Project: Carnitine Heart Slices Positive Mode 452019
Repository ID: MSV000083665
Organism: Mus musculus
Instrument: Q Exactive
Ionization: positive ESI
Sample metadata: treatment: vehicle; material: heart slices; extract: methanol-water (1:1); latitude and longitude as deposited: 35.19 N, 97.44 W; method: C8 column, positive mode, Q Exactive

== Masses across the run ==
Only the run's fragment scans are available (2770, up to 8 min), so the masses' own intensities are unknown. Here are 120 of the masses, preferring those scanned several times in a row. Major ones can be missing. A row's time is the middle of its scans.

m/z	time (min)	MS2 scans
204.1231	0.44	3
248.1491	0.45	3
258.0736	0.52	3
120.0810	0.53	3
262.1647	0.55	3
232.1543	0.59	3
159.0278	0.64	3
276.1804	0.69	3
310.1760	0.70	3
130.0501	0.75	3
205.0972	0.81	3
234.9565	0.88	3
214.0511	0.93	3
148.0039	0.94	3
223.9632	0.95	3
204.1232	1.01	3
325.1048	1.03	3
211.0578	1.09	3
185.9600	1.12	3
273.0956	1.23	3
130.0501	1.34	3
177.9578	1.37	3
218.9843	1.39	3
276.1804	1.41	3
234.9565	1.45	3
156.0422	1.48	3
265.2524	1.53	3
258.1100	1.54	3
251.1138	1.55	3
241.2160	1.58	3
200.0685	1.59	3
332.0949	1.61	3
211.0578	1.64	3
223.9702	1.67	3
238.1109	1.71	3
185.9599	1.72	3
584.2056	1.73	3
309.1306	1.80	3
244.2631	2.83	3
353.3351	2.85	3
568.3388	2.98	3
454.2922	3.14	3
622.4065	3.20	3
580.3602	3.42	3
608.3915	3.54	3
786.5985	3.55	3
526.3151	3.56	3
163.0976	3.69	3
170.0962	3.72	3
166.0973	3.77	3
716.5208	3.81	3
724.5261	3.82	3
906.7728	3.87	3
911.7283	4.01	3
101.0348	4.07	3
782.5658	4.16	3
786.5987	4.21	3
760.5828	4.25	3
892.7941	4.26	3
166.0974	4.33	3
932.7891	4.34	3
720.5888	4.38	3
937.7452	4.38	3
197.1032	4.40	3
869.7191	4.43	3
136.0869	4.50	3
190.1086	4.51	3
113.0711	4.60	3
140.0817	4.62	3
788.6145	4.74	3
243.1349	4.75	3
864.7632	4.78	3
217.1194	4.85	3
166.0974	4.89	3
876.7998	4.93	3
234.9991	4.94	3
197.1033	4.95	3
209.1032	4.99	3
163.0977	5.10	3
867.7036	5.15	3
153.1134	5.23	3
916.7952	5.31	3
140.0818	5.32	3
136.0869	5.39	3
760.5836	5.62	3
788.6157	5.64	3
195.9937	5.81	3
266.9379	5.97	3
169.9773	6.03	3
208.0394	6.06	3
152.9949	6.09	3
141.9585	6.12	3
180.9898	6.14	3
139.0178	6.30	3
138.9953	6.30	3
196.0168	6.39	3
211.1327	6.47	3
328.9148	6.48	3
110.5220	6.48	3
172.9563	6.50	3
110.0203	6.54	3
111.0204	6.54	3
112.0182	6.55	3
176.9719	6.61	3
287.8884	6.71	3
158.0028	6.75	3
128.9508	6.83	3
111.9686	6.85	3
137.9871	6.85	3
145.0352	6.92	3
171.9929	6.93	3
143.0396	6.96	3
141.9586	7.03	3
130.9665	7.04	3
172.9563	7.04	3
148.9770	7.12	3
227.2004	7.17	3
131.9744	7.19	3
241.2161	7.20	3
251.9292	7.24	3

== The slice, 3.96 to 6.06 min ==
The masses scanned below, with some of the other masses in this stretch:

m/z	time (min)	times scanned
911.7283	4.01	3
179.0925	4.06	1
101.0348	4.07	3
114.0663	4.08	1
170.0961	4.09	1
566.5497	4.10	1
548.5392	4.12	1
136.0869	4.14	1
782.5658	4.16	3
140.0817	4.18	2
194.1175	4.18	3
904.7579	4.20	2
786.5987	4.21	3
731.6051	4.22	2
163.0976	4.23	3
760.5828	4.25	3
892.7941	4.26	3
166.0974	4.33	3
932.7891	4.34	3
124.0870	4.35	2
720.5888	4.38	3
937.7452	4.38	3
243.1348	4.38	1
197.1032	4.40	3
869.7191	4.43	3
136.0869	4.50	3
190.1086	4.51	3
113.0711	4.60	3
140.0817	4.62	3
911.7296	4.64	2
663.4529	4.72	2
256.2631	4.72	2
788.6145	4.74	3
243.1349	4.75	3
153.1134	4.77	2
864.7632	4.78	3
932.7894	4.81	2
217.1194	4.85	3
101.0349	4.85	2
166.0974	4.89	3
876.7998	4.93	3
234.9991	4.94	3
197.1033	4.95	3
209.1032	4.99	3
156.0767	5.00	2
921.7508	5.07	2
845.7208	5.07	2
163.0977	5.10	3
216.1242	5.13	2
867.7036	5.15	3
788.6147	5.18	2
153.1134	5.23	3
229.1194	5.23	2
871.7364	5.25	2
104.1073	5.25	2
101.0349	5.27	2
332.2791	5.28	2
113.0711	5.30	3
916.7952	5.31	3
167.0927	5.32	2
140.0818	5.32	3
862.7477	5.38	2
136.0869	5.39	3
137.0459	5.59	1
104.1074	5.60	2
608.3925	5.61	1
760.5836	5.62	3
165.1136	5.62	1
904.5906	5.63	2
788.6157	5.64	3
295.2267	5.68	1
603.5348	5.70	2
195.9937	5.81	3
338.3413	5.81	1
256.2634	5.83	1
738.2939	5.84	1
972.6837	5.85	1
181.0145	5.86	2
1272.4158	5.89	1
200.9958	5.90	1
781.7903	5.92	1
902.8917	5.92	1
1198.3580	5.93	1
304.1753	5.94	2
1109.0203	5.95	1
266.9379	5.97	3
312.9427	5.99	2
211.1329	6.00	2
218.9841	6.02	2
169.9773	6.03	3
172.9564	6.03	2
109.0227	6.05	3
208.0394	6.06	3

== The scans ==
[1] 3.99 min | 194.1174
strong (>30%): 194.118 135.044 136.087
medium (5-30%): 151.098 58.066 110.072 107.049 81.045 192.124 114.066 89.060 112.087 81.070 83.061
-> Likely formula C11H15NO2 ([M+H]+, ion C11H16NO2+).

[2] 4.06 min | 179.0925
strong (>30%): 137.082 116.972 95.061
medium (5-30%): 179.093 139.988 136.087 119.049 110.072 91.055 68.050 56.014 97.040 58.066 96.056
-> Likely formula C8H10N4O ([M+H]+, ion C8H11N4O+).
Peaks: 56.014: C2H2NO+ | 58.066: C3H8N+ | 68.050: C4H6N+ | 95.061: C5H7N2+ loss of C3H4N2O | 96.056: C4H6N3+ loss of C4H5NO | 97.040: C4H5N2O+ loss of C4H6N2 | 110.072: C5H8N3+ loss of C3H3NO | 136.087: C7H10N3+ loss of HNCO | 137.082: C6H9N4+ loss of C2H2O | 179.093: C8H11N4O+ precursor

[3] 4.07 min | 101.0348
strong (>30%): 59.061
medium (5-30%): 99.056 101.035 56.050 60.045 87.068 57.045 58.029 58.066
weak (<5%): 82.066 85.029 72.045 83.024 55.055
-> Likely formula C3H4N2O2 ([M+H]+, ion C3H5N2O2+). Much of the strong signal is not assigned to this ion.

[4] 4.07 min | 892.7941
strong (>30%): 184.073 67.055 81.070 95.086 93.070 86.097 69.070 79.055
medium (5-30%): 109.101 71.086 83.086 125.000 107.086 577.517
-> By mass alone: 109.101 C8H13+, 107.086 C8H11+, 95.086 C7H11+, 93.070 C7H9+, 86.097 C5H12N+, 83.086 C6H11+, 81.070 C6H9+, 79.055 C6H7+, 71.086 C5H11+, 69.070 C5H9+, 67.055 C5H7+.

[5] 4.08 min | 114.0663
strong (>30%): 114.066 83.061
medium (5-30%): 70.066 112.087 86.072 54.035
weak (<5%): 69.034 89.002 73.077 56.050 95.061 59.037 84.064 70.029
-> Likely formula C4H7N3O ([M+H]+, ion C4H8N3O+).

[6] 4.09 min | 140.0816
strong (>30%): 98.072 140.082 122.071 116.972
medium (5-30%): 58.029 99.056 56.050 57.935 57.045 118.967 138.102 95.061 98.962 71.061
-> Likely formula C6H9N3O ([M+H]+, ion C6H10N3O+).
Peaks: 56.050: C3H6N+ loss of C3H4N2O | 57.045: C2H5N2+ loss of C4H5NO | 58.029: C2H4NO+ loss of C4H6N2 | 71.061: C3H7N2+ loss of C3H3NO | 95.061: C5H7N2+ loss of CH3NO | 98.072: C4H8N3+ loss of C2H2O | 99.056: C4H7N2O+ loss of C2H3N | 122.071: C6H8N3+ loss of H2O | 140.082: C6H10N3O+ precursor

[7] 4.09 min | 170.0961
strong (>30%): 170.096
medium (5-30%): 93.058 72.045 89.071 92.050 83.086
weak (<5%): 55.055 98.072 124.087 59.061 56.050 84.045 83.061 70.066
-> The ion is C12H12N+.

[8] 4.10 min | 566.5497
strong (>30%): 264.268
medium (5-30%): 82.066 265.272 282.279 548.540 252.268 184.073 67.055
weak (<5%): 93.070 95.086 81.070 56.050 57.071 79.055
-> Lipid: Cer 18:1;O2/18:0 (C36H71NO3, [M+H]+).
Peaks: 56.050: C3H6N+ | 67.055: C5H7+ | 81.070: C6H9+ | 82.066: C5H8N+ | 93.070: C7H9+ | 95.086: C7H11+ | 252.268: C17H34N+ | 264.268: C18H34N+ | 282.279: C18H36NO+ | 548.540: C36H70NO2+ loss of H2O

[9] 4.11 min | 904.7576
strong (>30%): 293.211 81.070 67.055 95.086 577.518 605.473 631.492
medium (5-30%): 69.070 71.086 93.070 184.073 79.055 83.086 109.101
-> Ion formula probably C55H102NO8+.
Peaks: 67.055: C5H7+ | 69.070: C5H9+ | 71.086: C5H11+ | 79.055: C6H7+ | 81.070: C6H9+ | 83.086: C6H11+ | 93.070: C7H9+ | 95.086: C7H11+ | 109.101: C8H13+ | 577.518: C37H69O4+

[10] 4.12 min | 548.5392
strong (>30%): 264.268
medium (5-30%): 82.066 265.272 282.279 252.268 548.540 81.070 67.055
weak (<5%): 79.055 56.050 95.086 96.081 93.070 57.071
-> Comes out with scan 8, and together they fit one molecule, C36H71NO3, as [M+H]+ there and [M+H-H2O]+ here. The fragments point to ceramide: Cer 18:1;O2/18:0, C36H71NO3, [M+H-H2O]+. Double-bond positions are not determined.
Peaks: 56.050: C3H6N+ | 67.055: C5H7+ | 79.055: C6H7+ | 81.070: C6H9+ | 82.066: C5H8N+ | 93.070: C7H9+ | 95.086: C7H11+ | 96.081: C6H10N+ | 252.268: C17H34N+ | 264.268: C18H34N+ | 282.279: C18H36NO+ | 548.540: C36H70NO2+ precursor

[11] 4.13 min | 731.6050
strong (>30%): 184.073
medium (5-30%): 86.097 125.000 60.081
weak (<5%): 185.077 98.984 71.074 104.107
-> [M+H]+ of SM 36:1;O2, C41H83N2O6P (rule-based lipid annotation). Only the total of carbons and double bonds is known.
Peaks: 60.081: C3H10N+ | 86.097: C5H12N+ | 125.000: C2H6O4P+ | 184.073: C5H15NO4P+

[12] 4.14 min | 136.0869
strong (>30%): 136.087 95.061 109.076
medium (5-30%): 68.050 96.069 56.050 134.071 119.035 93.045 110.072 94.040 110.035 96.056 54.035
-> The ion is C7H10N3+.
Peaks: 54.035: C3H4N+ loss of C4H6N2 | 56.050: C3H6N+ loss of C4H4N2 | 68.050: C4H6N+ loss of C3H4N2 | 93.045: C5H5N2+ loss of C2H5N | 94.040: C4H4N3+ loss of C3H6 | 95.061: C5H7N2+ loss of C2H3N | 96.056: C4H6N3+ loss of C3H4 | 109.076: C6H9N2+ loss of HCN | 110.072: C5H8N3+ loss of C2H2 | 136.087: C7H10N3+ precursor

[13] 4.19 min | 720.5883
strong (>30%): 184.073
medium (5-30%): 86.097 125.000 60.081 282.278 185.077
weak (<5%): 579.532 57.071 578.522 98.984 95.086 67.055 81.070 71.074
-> Level 3: PC O-32:0 | C40H82NO7P | [M+H]+. Sum composition; the individual chains are not resolved.
Peaks: 57.071: C4H9+ | 60.081: C3H10N+ | 86.097: C5H12N+ | 125.000: C2H6O4P+ | 184.073: C5H15NO4P+

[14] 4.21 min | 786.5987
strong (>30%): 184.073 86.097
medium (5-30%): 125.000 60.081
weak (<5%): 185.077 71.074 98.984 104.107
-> PC 36:2, C44H84NO8P, [M+H]+; phosphatidylcholine by its class-specific fragments. Only the total of carbons and double bonds is known.
Peaks: 60.081: C3H10N+ | 86.097: C5H12N+ | 125.000: C2H6O4P+ | 184.073: C5H15NO4P+

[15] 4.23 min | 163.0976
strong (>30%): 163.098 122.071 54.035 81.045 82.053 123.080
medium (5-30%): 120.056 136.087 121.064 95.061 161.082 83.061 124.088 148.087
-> The ion is C8H11N4+.
Peaks: 54.035: C3H4N+ | 81.045: C4H5N2+ loss of C4H6N2 | 83.061: C4H7N2+ loss of C4H4N2 | 95.061: C5H7N2+ loss of C3H4N2 | 120.056: C6H6N3+ loss of C2H5N | 121.064: C6H7N3+• | 122.071: C6H8N3+ loss of C2H3N | 123.080: C6H9N3+• | 124.088: C6H10N3+ loss of C2HN | 136.087: C7H10N3+ loss of HCN | 163.098: C8H11N4+ precursor

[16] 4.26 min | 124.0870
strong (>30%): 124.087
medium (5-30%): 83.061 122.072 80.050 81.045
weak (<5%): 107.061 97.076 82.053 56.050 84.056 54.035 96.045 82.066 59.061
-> The ion is C6H10N3+. Class: Diazines.
Peaks: 54.035: C3H4N+ loss of C3H6N2 | 56.050: C3H6N+ loss of C3H4N2 | 59.061: C2H7N2+ loss of C4H3N | 80.050: C5H6N+ loss of CH4N2 | 81.045: C4H5N2+ loss of C2H5N | 82.066: C5H8N+ loss of CH2N2 | 83.061: C4H7N2+ loss of C2H3N | 84.056: C3H6N3+ loss of C3H4 | 97.076: C5H9N2+ loss of HCN | 107.061: C6H7N2+ loss of NH3 | 124.087: C6H10N3+ precursor

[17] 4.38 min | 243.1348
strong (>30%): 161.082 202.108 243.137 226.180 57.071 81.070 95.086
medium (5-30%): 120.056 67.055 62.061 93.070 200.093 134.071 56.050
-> The ion is C12H15N6+. Another ion of the same compound would help confirm this.
Peaks: 56.050: C3H6N+ | 57.071: C4H9+ | 67.055: C5H7+ | 81.070: C6H9+ | 93.070: C7H9+ | 95.086: C7H11+ | 120.056: C6H6N3+ | 134.071: C7H8N3+ | 161.082: C8H9N4+ loss of C4H6N2 | 200.093: C10H10N5+ loss of C2H5N | 202.108: C10H12N5+ loss of C2H3N | 243.137: C12H15N6+ precursor

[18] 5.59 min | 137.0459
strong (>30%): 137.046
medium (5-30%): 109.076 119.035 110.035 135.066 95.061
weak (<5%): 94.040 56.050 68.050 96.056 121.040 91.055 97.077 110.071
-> Likely formula C5H4N4O ([M+H]+, ion C5H5N4O+).

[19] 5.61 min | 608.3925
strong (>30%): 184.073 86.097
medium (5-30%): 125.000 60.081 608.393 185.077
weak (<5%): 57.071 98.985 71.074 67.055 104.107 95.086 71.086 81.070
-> Likely formula C30H58NO9P ([M+H]+, ion C30H59NO9P+). Class: Glycerophospholipids.
Peaks: 60.081: C3H10N+ | 86.097: C5H12N+ | 125.000: C2H6O4P+ | 184.073: C5H15NO4P+ | 608.393: C30H59NO9P+ precursor

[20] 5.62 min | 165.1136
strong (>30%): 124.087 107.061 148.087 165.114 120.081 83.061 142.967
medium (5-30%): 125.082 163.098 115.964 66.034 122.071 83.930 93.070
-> The ion is C8H13N4+.
Peaks: 66.034: C4H4N+ loss of C4H9N3 | 83.061: C4H7N2+ loss of C4H6N2 | 107.061: C6H7N2+ loss of C2H6N2 | 122.071: C6H8N3+ loss of C2H5N | 124.087: C6H10N3+ loss of C2H3N | 125.082: C5H9N4+ loss of C3H4 | 148.087: C8H10N3+ loss of NH3 | 165.114: C8H13N4+ precursor

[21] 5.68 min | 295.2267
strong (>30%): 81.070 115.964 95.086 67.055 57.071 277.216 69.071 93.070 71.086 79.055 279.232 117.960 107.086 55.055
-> By mass alone: 107.086 C8H11+, 95.086 C7H11+, 93.070 C7H9+, 81.070 C6H9+, 79.055 C6H7+, 71.086 C5H11+, 69.071 C5H9+, 67.055 C5H7+, 57.071 C4H9+, 55.055 C4H7+.

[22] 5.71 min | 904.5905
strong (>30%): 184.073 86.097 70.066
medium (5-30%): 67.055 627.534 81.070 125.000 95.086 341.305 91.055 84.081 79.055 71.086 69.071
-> Ion formula probably C47H87NO13P+.
Peaks: 67.055: C5H7+ | 69.071: C5H9+ | 70.066: C4H8N+ | 71.086: C5H11+ | 79.055: C6H7+ | 81.070: C6H9+ | 84.081: C5H10N+ | 86.097: C5H12N+ | 91.055: C7H7+ | 95.086: C7H11+ | 125.000: C2H6O4P+ | 184.073: C5H15NO4P+ | 341.305: C21H41O3+ | 627.534: C41H71O4+

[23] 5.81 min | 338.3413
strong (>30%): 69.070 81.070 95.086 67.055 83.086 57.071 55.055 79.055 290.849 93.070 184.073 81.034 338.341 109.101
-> Formula only (level 4): C22H43NO, [M+H]+.
Peaks: 55.055: C4H7+ | 57.071: C4H9+ | 67.055: C5H7+ | 69.070: C5H9+ | 79.055: C6H7+ | 81.034: C5H5O+ | 81.070: C6H9+ | 83.086: C6H11+ | 93.070: C7H9+ | 95.086: C7H11+ | 109.101: C8H13+ | 338.341: C22H44NO+ precursor

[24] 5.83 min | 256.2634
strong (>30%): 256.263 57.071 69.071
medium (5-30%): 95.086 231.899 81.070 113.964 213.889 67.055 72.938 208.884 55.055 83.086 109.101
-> The ion is C16H34NO+.
Peaks: 55.055: C4H7+ | 57.071: C4H9+ | 67.055: C5H7+ | 69.071: C5H9+ | 81.070: C6H9+ | 83.086: C6H11+ | 95.086: C7H11+ | 109.101: C8H13+ | 256.263: C16H34NO+ precursor

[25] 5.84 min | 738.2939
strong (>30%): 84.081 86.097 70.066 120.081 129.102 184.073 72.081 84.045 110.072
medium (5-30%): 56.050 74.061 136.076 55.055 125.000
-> By mass alone: 136.076 C8H10NO+, 120.081 C8H10N+, 110.072 C5H8N3+, 86.097 C5H12N+, 84.081 C5H10N+, 84.045 C4H6NO+, 74.061 C3H8NO+, 72.081 C4H10N+, 70.066 C4H8N+, 56.050 C3H6N+, 55.055 C4H7+.

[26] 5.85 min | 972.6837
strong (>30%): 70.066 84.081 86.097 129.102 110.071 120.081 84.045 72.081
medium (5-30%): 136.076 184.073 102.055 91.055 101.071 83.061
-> By mass alone: 120.081 C8H10N+, 110.071 C5H8N3+, 102.055 C4H8NO2+, 101.071 C4H9N2O+, 91.055 C7H7+, 86.097 C5H12N+, 84.081 C5H10N+, 84.045 C4H6NO+, 83.061 C4H7N2+, 72.081 C4H10N+, 70.066 C4H8N+.

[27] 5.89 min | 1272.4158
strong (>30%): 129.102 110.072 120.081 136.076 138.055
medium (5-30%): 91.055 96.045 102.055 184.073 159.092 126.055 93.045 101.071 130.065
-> By mass alone: 159.092 C10H11N2+, 130.065 C9H8N+, 120.081 C8H10N+, 110.072 C5H8N3+, 102.055 C4H8NO2+, 101.071 C4H9N2O+, 96.045 C5H6NO+, 93.045 C5H5N2+, 91.055 C7H7+.

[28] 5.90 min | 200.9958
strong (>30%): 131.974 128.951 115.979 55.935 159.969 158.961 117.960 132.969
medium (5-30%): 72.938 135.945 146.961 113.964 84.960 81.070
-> Likely inorganic or metal-containing ion.

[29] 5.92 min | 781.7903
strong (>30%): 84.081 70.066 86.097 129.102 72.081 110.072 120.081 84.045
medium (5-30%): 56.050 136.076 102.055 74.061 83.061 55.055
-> By mass alone: 120.081 C8H10N+, 110.072 C5H8N3+, 102.055 C4H8NO2+, 86.097 C5H12N+, 84.081 C5H10N+, 84.045 C4H6NO+, 83.061 C4H7N2+, 74.061 C3H8NO+, 72.081 C4H10N+, 70.066 C4H8N+, 56.050 C3H6N+, 55.055 C4H7+.

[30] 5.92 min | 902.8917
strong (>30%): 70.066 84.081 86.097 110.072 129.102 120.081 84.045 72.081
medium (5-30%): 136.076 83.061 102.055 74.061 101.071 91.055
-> By mass alone: 120.081 C8H10N+, 110.072 C5H8N3+, 102.055 C4H8NO2+, 101.071 C4H9N2O+, 91.055 C7H7+, 86.097 C5H12N+, 84.081 C5H10N+, 84.045 C4H6NO+, 83.061 C4H7N2+, 74.061 C3H8NO+, 72.081 C4H10N+, 70.066 C4H8N+.

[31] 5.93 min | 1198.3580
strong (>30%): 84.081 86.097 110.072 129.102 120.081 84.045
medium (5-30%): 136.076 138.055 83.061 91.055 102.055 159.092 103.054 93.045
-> By mass alone: 159.092 C10H11N2+, 120.081 C8H10N+, 110.072 C5H8N3+, 103.054 C8H7+, 102.055 C4H8NO2+, 93.045 C5H5N2+, 91.055 C7H7+, 86.097 C5H12N+, 84.081 C5H10N+, 84.045 C4H6NO+, 83.061 C4H7N2+.

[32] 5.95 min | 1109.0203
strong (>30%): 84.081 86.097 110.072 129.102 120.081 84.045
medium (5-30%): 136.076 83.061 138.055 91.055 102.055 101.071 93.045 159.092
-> By mass alone: 159.092 C10H11N2+, 120.081 C8H10N+, 110.072 C5H8N3+, 102.055 C4H8NO2+, 101.071 C4H9N2O+, 93.045 C5H5N2+, 91.055 C7H7+, 86.097 C5H12N+, 84.081 C5H10N+, 84.045 C4H6NO+, 83.061 C4H7N2+.

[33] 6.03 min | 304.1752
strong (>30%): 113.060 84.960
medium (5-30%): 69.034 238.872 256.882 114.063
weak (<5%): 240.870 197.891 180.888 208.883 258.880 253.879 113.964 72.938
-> Tentatively C=C(C)C(=O)OCCOCCOCCOC(=O)C(=C)C (C14H22O6, [M+NH4]+).
Peaks: 69.034: C4H5O+ | 113.060: C6H9O2+
Ranked candidates for C14H22O6 [M+NH4]+: 0.66 C=C(C)C(=O)OCCOCCOCCOC(=O)C(=C)C | 0.34 other

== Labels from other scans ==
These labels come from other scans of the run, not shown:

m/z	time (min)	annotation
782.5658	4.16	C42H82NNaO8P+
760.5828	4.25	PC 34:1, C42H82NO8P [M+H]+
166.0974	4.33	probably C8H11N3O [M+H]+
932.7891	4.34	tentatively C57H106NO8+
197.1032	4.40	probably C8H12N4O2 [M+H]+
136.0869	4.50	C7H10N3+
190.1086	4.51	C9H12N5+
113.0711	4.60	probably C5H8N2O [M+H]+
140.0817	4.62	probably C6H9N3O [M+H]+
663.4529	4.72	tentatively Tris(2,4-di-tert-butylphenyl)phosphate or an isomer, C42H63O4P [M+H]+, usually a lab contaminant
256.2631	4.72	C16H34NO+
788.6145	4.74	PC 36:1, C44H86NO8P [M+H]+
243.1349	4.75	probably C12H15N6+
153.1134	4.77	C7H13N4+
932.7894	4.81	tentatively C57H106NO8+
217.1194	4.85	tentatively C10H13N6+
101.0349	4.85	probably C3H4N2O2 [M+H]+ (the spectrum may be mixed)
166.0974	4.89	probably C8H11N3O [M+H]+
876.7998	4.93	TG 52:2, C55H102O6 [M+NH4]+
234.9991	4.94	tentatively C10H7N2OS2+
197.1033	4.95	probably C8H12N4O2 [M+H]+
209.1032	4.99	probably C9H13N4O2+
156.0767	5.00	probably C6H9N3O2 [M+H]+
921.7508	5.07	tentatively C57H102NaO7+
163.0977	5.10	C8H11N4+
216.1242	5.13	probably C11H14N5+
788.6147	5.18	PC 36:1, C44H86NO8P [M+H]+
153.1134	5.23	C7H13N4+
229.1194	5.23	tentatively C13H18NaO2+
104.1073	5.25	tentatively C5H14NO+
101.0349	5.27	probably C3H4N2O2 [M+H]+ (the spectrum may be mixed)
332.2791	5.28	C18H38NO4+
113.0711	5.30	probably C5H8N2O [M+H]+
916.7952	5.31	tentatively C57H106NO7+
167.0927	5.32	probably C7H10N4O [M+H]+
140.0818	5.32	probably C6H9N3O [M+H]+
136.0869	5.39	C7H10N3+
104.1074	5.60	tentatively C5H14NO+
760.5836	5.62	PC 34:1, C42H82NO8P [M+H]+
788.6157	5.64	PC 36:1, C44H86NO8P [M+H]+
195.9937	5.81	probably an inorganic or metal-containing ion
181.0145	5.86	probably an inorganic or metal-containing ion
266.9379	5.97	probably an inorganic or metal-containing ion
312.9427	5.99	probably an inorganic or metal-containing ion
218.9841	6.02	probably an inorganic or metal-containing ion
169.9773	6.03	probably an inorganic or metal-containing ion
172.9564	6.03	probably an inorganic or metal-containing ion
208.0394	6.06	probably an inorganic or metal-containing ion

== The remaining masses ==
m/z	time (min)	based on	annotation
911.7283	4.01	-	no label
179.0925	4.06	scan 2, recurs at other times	probably C8H10N4O [M+H]+ (perhaps background, or a peak's tail)
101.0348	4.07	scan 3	probably C3H4N2O2 [M+H]+ (the spectrum may be mixed)
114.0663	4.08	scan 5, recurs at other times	probably C4H7N3O [M+H]+ (perhaps background, or a peak's tail)
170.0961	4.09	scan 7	probably C12H12N+
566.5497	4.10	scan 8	Cer 18:1;O2/18:0, C36H71NO3 [M+H]+
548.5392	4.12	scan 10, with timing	probably [M+H-H2O]+ of the molecule that gives 566.5497 (Cer 18:1;O2/18:0)
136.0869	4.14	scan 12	C7H10N3+
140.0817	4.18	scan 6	probably C6H9N3O [M+H]+
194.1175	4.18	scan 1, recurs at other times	probably C11H15NO2 [M+H]+ (perhaps background, or a peak's tail)
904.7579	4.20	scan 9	tentatively C55H102NO8+
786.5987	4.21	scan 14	PC 36:2, C44H84NO8P [M+H]+
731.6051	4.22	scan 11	SM 36:1;O2, C41H83N2O6P [M+H]+
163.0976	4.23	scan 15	C8H11N4+
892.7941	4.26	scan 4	no label
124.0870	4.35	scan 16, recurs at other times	C6H10N3+ (perhaps background, or a peak's tail)
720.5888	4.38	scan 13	PC O-32:0, C40H82NO7P [M+H]+
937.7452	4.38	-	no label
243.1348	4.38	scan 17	probably C12H15N6+
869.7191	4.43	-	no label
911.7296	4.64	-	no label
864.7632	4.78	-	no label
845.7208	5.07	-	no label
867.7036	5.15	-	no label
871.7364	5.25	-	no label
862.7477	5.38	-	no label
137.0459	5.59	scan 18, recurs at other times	probably C5H4N4O [M+H]+ (perhaps background, or a peak's tail)
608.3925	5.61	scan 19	probably C30H58NO9P [M+H]+
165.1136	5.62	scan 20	C8H13N4+
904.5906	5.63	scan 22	tentatively C47H87NO13P+
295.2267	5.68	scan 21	no label
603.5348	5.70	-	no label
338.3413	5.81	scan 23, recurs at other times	probably C22H43NO [M+H]+ (perhaps background, or a peak's tail)
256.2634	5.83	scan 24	C16H34NO+
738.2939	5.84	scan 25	no label
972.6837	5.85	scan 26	no label
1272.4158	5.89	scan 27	no label
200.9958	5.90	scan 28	probably an inorganic or metal-containing ion
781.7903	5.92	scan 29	no label
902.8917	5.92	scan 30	no label
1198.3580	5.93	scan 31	no label
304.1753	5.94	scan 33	tentatively C=C(C)C(=O)OCCOCCOCCOC(=O)C(=C)C, C14H22O6 [M+NH4]+, usually a lab contaminant
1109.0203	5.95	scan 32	no label
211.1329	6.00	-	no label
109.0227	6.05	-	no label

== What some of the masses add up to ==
- At 4.10 min, 2 masses probably come from one molecule, Cer 18:1;O2/18:0 (C36H71NO3): 566.5497 [M+H]+ and 548.5392 [M+H-H2O]+.